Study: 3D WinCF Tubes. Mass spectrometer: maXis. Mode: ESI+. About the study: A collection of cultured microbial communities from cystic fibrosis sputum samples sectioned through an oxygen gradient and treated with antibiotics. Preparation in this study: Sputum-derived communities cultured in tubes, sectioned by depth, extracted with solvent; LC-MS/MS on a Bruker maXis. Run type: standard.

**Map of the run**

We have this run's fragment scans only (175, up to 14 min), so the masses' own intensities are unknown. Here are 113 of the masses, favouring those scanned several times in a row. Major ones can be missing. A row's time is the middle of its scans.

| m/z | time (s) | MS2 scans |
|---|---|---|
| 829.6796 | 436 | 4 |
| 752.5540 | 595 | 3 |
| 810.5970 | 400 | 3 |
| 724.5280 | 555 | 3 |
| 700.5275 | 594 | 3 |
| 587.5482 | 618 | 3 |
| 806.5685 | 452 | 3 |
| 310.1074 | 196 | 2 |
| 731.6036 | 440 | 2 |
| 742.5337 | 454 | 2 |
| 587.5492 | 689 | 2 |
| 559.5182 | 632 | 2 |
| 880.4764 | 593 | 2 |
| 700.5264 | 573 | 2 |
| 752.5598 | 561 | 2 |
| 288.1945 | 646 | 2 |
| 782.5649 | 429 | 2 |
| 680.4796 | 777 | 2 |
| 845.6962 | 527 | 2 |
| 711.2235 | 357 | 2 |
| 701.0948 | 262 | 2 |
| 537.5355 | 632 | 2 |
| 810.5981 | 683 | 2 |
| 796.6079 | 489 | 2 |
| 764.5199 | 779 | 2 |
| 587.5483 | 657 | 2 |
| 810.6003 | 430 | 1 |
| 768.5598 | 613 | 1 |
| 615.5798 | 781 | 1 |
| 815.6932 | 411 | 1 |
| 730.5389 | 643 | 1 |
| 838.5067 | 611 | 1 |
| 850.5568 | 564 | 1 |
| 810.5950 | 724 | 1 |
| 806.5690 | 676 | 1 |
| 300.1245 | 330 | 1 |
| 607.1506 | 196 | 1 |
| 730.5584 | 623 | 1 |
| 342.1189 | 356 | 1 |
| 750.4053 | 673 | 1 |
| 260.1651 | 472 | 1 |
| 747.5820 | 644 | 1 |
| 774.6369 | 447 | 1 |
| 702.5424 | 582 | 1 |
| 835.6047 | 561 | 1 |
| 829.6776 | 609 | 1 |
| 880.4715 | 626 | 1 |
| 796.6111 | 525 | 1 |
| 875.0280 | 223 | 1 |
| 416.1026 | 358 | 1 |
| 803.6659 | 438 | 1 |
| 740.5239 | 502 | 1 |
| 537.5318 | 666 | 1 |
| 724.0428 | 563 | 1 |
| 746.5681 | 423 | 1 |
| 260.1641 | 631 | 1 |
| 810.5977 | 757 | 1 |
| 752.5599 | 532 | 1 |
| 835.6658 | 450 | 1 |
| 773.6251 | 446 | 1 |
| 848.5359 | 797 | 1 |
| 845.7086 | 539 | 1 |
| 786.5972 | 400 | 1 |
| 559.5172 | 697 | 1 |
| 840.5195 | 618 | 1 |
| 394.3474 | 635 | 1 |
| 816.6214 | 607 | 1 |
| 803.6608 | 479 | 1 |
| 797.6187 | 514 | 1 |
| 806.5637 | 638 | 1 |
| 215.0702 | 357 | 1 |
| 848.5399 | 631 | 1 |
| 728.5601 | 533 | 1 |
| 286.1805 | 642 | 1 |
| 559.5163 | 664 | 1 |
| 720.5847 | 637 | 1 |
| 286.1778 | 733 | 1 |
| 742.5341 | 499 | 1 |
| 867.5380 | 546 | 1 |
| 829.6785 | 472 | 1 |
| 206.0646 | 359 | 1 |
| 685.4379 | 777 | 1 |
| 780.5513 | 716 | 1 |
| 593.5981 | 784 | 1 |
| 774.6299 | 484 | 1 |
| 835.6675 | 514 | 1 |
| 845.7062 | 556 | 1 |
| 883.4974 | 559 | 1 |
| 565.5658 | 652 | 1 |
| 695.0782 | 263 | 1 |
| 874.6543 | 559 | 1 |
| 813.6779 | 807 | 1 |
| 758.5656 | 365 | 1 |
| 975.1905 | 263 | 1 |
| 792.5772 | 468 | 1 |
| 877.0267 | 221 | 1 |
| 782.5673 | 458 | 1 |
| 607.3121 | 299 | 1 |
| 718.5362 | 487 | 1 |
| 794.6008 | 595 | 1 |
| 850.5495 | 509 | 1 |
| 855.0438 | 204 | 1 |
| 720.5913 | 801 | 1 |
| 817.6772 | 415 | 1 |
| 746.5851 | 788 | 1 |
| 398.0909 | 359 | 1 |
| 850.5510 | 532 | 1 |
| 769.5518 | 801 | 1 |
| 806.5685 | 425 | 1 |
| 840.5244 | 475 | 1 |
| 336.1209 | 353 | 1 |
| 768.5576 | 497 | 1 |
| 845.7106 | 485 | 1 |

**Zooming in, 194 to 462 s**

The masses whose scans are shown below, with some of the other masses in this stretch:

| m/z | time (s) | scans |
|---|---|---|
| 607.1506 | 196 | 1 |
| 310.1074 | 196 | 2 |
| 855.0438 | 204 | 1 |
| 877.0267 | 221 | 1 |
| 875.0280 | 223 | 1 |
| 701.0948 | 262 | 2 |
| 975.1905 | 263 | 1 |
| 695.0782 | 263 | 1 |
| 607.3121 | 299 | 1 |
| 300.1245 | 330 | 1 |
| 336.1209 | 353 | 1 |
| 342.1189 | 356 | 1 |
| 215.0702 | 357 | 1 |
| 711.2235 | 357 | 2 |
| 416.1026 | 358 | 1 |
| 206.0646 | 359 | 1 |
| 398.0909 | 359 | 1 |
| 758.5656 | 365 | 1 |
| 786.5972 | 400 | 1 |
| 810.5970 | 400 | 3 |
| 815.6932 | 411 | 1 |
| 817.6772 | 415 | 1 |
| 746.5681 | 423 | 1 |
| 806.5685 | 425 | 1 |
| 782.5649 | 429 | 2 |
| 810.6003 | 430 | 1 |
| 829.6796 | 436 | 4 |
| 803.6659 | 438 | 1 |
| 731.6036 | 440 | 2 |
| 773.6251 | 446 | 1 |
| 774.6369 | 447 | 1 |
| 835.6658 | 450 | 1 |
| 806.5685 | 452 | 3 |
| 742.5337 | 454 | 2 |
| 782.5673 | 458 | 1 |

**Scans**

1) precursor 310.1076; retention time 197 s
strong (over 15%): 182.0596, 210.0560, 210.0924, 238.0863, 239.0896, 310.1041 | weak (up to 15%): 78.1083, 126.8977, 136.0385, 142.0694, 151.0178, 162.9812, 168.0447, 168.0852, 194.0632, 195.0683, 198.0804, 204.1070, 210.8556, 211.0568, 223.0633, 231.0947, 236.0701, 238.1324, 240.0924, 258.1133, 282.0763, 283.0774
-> Tentative composition C18H16NO4+.
Fragment ions: 136.0385 C7H6NO2+; 182.0596 C12H8NO+; 210.0560 C13H8NO2+; 210.0924 C14H12NO+; 236.0701 C15H10NO2+; 238.0863 C15H12NO2+; 282.0763 C16H12NO4+; 310.1041 C18H16NO4+ precursor

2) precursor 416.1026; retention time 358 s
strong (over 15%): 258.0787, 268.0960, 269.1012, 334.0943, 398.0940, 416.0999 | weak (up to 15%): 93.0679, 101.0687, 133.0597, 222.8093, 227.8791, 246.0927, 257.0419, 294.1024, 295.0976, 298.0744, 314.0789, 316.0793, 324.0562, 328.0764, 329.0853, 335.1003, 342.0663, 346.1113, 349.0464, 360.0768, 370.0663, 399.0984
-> Unassigned.

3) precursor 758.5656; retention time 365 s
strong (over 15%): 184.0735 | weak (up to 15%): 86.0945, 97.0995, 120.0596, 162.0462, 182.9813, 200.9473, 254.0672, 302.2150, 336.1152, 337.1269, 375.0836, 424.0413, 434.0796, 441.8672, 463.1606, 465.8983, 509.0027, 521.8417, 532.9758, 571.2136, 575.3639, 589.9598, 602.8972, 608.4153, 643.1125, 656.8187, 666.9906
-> [M+H]+ of PC 34:2, C42H80NO8P (rule-based lipid annotation).
Fragment ions: 97.0995 C7H13+; 575.3639 C30H56O8P+

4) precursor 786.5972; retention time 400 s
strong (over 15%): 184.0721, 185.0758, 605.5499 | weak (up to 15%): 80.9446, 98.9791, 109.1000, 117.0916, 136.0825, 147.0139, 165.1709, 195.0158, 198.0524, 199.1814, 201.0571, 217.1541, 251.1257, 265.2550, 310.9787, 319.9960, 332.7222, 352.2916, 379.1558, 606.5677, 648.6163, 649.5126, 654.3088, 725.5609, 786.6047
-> PC 36:2, C44H84NO8P, [M+H]+; phosphatidylcholine by its class-specific fragments. Sum composition; the individual chains are not resolved.
Fragment ions: 109.1000 C8H13+; 117.0916 C6H13O2+; 198.0524 C5H13NO5P+; 251.1257 C14H19O4+; 605.5499 C39H73O4+; 786.6047 C44H85NO8P+ precursor

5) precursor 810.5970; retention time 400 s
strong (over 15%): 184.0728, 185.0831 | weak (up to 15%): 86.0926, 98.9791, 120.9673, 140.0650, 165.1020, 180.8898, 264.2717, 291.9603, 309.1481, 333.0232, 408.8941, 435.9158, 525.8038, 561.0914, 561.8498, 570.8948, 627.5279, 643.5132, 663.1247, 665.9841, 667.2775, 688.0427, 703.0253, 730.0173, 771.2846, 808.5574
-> phosphatidylcholine; PC 38:4; C46H84NO8P; [M+H]+.
Fragment ions: 120.9673 C2H2O4P+; 309.1481 C20H21O3+

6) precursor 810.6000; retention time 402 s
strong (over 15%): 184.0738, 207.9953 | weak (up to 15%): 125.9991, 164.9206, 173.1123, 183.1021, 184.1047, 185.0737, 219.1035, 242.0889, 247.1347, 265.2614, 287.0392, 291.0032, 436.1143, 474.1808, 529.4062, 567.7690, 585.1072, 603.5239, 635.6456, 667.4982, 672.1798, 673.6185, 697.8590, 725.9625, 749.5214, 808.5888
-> Lipid: PC 38:4 (C46H84NO8P, [M+H]+). Only the total of carbons and double bonds is known.
Fragment ions: 183.1021 C10H15O3+

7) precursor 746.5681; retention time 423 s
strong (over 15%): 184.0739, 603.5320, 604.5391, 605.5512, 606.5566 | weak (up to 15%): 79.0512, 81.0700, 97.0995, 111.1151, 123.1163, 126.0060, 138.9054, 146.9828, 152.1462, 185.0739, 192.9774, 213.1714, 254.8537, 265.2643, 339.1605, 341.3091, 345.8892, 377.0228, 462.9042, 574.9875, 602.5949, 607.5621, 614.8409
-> The ion is C41H81NO8P+. Likely class: Glycerophospholipids.
Fragment ions: 81.0700 C6H9+; 97.0995 C7H13+; 111.1151 C8H15+; 123.1163 C9H15+; 146.9828 C4H4O4P+; 603.5320 C39H71O4+; 604.5391 C35H75NO4P+; 605.5512 C39H73O4+; 606.5566 C35H77NO4P+; 607.5621 C39H75O4+

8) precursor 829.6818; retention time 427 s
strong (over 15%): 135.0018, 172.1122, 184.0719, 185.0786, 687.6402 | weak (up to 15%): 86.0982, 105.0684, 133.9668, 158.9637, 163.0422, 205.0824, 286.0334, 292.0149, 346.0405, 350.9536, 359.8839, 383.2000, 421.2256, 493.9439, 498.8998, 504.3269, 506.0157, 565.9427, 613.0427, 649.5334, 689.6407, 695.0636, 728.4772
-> Tentative composition C47H94N2O7P+. A better scan would help confirm this.
Fragment ions: 105.0684 C8H9+; 172.1122 C12H14N+

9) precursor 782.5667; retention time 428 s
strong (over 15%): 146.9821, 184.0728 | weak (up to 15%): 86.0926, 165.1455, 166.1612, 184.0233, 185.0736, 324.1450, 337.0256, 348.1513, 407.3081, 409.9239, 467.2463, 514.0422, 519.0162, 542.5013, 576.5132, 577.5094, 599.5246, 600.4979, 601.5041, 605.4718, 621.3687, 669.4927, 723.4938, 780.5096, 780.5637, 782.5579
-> Likely the lipid PC 36:4 (C44H80NO8P, [M+H]+).
Fragment ions: 184.0233 C7H6NO5+; 600.4979 C38H66NO4+; 723.4938 C41H72O8P+; 782.5579 C44H81NO8P+ precursor

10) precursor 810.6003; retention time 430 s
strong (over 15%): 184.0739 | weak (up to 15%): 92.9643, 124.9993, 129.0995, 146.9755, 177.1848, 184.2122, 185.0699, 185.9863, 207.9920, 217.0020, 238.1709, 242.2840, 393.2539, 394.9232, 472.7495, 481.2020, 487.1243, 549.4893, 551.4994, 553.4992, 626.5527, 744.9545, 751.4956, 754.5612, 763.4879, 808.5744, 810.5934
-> phosphatidylcholine; PC 38:4; C46H84NO8P; [M+H]+.
Fragment ions: 124.9993 C2H6O4P+; 242.2840 C16H36N+; 551.4994 C35H67O4+; 553.4992 C38H65O2+; 810.5934 C46H85NO8P+ precursor

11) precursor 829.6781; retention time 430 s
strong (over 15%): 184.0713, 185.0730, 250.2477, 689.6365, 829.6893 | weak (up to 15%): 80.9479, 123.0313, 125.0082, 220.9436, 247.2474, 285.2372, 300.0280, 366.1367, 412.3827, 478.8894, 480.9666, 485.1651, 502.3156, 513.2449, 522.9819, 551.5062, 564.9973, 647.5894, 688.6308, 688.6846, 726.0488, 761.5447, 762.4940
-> Tentative composition C47H94N2O7P+.
Fragment ions: 688.6308 C41H87NO4P+

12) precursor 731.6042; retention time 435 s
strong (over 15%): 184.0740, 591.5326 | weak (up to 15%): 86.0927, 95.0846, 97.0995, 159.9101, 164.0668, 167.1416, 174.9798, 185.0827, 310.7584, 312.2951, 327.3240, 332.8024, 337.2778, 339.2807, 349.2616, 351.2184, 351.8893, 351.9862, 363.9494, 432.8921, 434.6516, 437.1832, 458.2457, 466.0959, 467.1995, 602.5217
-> Level 3: SM 36:1;O2 | C41H83N2O6P | [M+H]+.
Fragment ions: 95.0846 C7H11+; 97.0995 C7H13+; 167.1416 C11H19O+; 174.9798 C5H4O5P+; 327.3240 C21H43O2+; 602.5217 C35H73NO4P+

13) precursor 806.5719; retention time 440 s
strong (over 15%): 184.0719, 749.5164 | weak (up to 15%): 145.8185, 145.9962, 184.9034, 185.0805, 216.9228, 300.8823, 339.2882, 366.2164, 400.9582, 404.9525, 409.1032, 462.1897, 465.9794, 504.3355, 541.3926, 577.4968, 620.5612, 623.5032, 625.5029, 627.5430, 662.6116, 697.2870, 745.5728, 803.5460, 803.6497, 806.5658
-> PC 38:6, C46H80NO8P, [M+H]+; phosphatidylcholine by its class-specific fragments. Only the total of carbons and double bonds is known.
Fragment ions: 339.2882 C21H39O3+; 366.2164 C20H33NO3P+; 620.5612 C39H74NO4+; 806.5658 C46H81NO8P+ precursor

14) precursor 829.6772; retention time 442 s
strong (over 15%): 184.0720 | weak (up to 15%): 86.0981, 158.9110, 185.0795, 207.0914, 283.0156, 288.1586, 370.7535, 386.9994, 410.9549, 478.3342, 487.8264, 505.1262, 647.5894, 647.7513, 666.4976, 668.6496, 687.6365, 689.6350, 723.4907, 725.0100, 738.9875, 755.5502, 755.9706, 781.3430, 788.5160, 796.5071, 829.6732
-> Tentative composition C47H94N2O7P+.

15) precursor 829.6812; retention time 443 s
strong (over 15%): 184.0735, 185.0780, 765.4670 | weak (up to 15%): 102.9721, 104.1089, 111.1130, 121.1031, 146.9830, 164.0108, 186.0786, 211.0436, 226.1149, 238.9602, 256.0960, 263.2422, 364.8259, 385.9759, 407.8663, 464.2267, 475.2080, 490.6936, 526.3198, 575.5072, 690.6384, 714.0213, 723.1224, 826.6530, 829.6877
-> Tentative composition C47H94N2O7P+.
Fragment ions: 146.9830 C4H4O4P+; 164.0108 C4H7NO4P+; 256.0960 C15H14NO3+; 690.6384 C44H84NO4+

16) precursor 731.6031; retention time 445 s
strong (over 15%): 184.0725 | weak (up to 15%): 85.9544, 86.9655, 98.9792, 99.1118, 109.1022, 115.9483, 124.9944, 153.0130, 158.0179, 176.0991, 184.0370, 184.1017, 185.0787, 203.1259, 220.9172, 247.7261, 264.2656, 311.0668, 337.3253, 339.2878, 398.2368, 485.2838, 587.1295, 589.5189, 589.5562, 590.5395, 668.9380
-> Level 3: SM 36:1;O2 | C41H83N2O6P | [M+H]+.
Fragment ions: 109.1022 C8H13+; 184.0370 C4H11NO5P+; 264.2656 C18H34N+; 339.2878 C21H39O3+

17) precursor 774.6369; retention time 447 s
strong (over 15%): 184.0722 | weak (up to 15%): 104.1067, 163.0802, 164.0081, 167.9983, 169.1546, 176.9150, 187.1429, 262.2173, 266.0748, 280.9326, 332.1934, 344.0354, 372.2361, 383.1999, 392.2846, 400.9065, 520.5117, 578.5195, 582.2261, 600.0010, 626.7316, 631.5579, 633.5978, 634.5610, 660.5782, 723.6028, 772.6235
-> Lipid: PC O-36:1 (C44H88NO7P, [M+H]+). Only the total of carbons and double bonds is known.
Fragment ions: 104.1067 C5H14NO+; 262.2173 C17H28NO+; 633.5978 C38H82O4P+

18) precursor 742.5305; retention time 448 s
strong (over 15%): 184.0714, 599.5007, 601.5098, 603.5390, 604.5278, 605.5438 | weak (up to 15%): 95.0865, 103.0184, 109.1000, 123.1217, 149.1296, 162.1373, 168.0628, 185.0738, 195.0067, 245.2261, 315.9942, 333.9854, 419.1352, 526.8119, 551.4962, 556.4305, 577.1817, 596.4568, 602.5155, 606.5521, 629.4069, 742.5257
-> Tentative composition C41H77NO8P+. A better scan would help confirm this.
Fragment ions: 95.0865 C7H11+; 109.1000 C8H13+; 245.2261 C18H29+; 556.4305 C28H63NO7P+; 599.5007 C39H67O4+; 604.5278 C38H70NO4+

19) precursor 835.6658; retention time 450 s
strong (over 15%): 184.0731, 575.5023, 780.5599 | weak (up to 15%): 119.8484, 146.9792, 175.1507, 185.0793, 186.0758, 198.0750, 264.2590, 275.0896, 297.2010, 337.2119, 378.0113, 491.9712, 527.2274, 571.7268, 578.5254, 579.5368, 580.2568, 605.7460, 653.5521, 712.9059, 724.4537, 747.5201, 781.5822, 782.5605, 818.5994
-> Tentative composition C49H92N2O6P+.

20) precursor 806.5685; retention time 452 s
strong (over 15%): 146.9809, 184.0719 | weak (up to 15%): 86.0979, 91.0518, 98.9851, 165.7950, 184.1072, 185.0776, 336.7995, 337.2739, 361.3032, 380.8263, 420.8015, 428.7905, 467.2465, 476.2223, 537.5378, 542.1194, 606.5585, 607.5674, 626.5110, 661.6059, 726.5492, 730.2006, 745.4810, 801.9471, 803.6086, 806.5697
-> Likely the lipid PC 38:6 (C46H80NO8P, [M+H]+).
Fragment ions: 98.9851 H4O4P+; 337.2739 C21H37O3+; 537.5378 C39H69+; 607.5674 C39H75O4+; 661.6059 C43H81O4+; 806.5697 C46H81NO8P+ precursor

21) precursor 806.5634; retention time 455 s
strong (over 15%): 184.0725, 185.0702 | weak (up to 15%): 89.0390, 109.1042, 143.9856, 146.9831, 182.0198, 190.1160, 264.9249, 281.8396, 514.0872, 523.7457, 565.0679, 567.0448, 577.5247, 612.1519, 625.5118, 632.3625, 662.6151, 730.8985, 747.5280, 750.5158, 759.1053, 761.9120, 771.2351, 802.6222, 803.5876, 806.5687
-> A weak lead: PC 38:6, C46H80NO8P, [M+H]+.
Fragment ions: 89.0390 C7H5+; 146.9831 C4H4O4P+; 182.0198 C4H9NO5P+; 747.5280 C44H76O7P+; 806.5687 C46H81NO8P+ precursor

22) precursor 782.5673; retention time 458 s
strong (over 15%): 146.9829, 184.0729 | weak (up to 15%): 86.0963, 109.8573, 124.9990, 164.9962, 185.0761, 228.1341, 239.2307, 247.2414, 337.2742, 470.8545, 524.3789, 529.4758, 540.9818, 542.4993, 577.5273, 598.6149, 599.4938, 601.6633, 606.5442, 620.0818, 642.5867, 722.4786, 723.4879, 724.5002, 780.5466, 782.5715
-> Ion C44H81NO8P+, likely [M+H]+ of C44H80NO8P; structure open. Likely class: Glycerophospholipids.
Fragment ions: 86.0963 C5H12N+; 124.9990 C2H6O4P+; 146.9829 C4H4O4P+; 228.1341 C8H23NO4P+; 247.2414 C18H31+; 337.2742 C21H37O3+; 606.5442 C38H72NO4+; 723.4879 C41H72O8P+; 782.5715 C44H81NO8P+ precursor

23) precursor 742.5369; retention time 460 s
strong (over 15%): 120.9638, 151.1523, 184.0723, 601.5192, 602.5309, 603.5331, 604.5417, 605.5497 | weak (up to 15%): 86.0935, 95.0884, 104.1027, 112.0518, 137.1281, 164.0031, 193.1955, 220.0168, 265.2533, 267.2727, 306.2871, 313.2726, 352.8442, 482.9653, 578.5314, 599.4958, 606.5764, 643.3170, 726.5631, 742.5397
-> The ion is C41H77NO8P+. Likely class: Glycerophospholipids.
Fragment ions: 193.1955 C14H25+; 220.0168 C10H7NO3P+; 265.2533 C18H33O+; 313.2726 C19H37O3+; 578.5314 C40H68NO+; 601.5192 C39H69O4+; 603.5331 C39H71O4+; 605.5497 C39H73O4+; 742.5397 C41H77NO8P+ precursor

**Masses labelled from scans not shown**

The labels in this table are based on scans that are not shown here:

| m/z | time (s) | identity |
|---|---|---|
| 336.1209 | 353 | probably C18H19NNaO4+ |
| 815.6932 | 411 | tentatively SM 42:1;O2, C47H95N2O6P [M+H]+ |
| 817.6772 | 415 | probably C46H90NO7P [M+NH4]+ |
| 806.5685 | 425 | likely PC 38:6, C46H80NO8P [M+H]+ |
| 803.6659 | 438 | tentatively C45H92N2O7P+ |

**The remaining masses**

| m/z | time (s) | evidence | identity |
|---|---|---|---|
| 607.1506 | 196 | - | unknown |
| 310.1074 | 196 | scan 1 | tentatively C18H16NO4+ |
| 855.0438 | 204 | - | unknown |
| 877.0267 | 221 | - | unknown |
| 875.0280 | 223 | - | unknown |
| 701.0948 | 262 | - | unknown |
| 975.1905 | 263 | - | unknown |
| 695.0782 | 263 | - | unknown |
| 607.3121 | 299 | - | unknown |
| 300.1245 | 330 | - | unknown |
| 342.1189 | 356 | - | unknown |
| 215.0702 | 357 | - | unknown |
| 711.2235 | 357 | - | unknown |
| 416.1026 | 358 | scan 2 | unknown |
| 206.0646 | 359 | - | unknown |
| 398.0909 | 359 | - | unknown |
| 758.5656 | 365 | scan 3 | PC 34:2, C42H80NO8P [M+H]+ |
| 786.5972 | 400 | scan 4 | PC 36:2, C44H84NO8P [M+H]+ |
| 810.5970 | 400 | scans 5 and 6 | PC 38:4, C46H84NO8P [M+H]+ |
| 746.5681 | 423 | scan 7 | C41H81NO8P+ |
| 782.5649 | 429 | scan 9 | likely PC 36:4, C44H80NO8P [M+H]+ |
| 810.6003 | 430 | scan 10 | PC 38:4, C46H84NO8P [M+H]+ |
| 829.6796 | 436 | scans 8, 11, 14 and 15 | tentatively C47H94N2O7P+ |
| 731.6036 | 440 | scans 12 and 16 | SM 36:1;O2, C41H83N2O6P [M+H]+ |
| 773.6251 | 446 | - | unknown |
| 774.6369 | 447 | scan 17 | PC O-36:1, C44H88NO7P [M+H]+ |
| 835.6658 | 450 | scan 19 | tentatively C49H92N2O6P+ |
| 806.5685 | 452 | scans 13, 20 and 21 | PC 38:6, C46H80NO8P [M+H]+ |
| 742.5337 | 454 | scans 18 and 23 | tentatively C41H77NO8P+ |
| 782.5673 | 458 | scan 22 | probably C44H80NO8P [M+H]+ |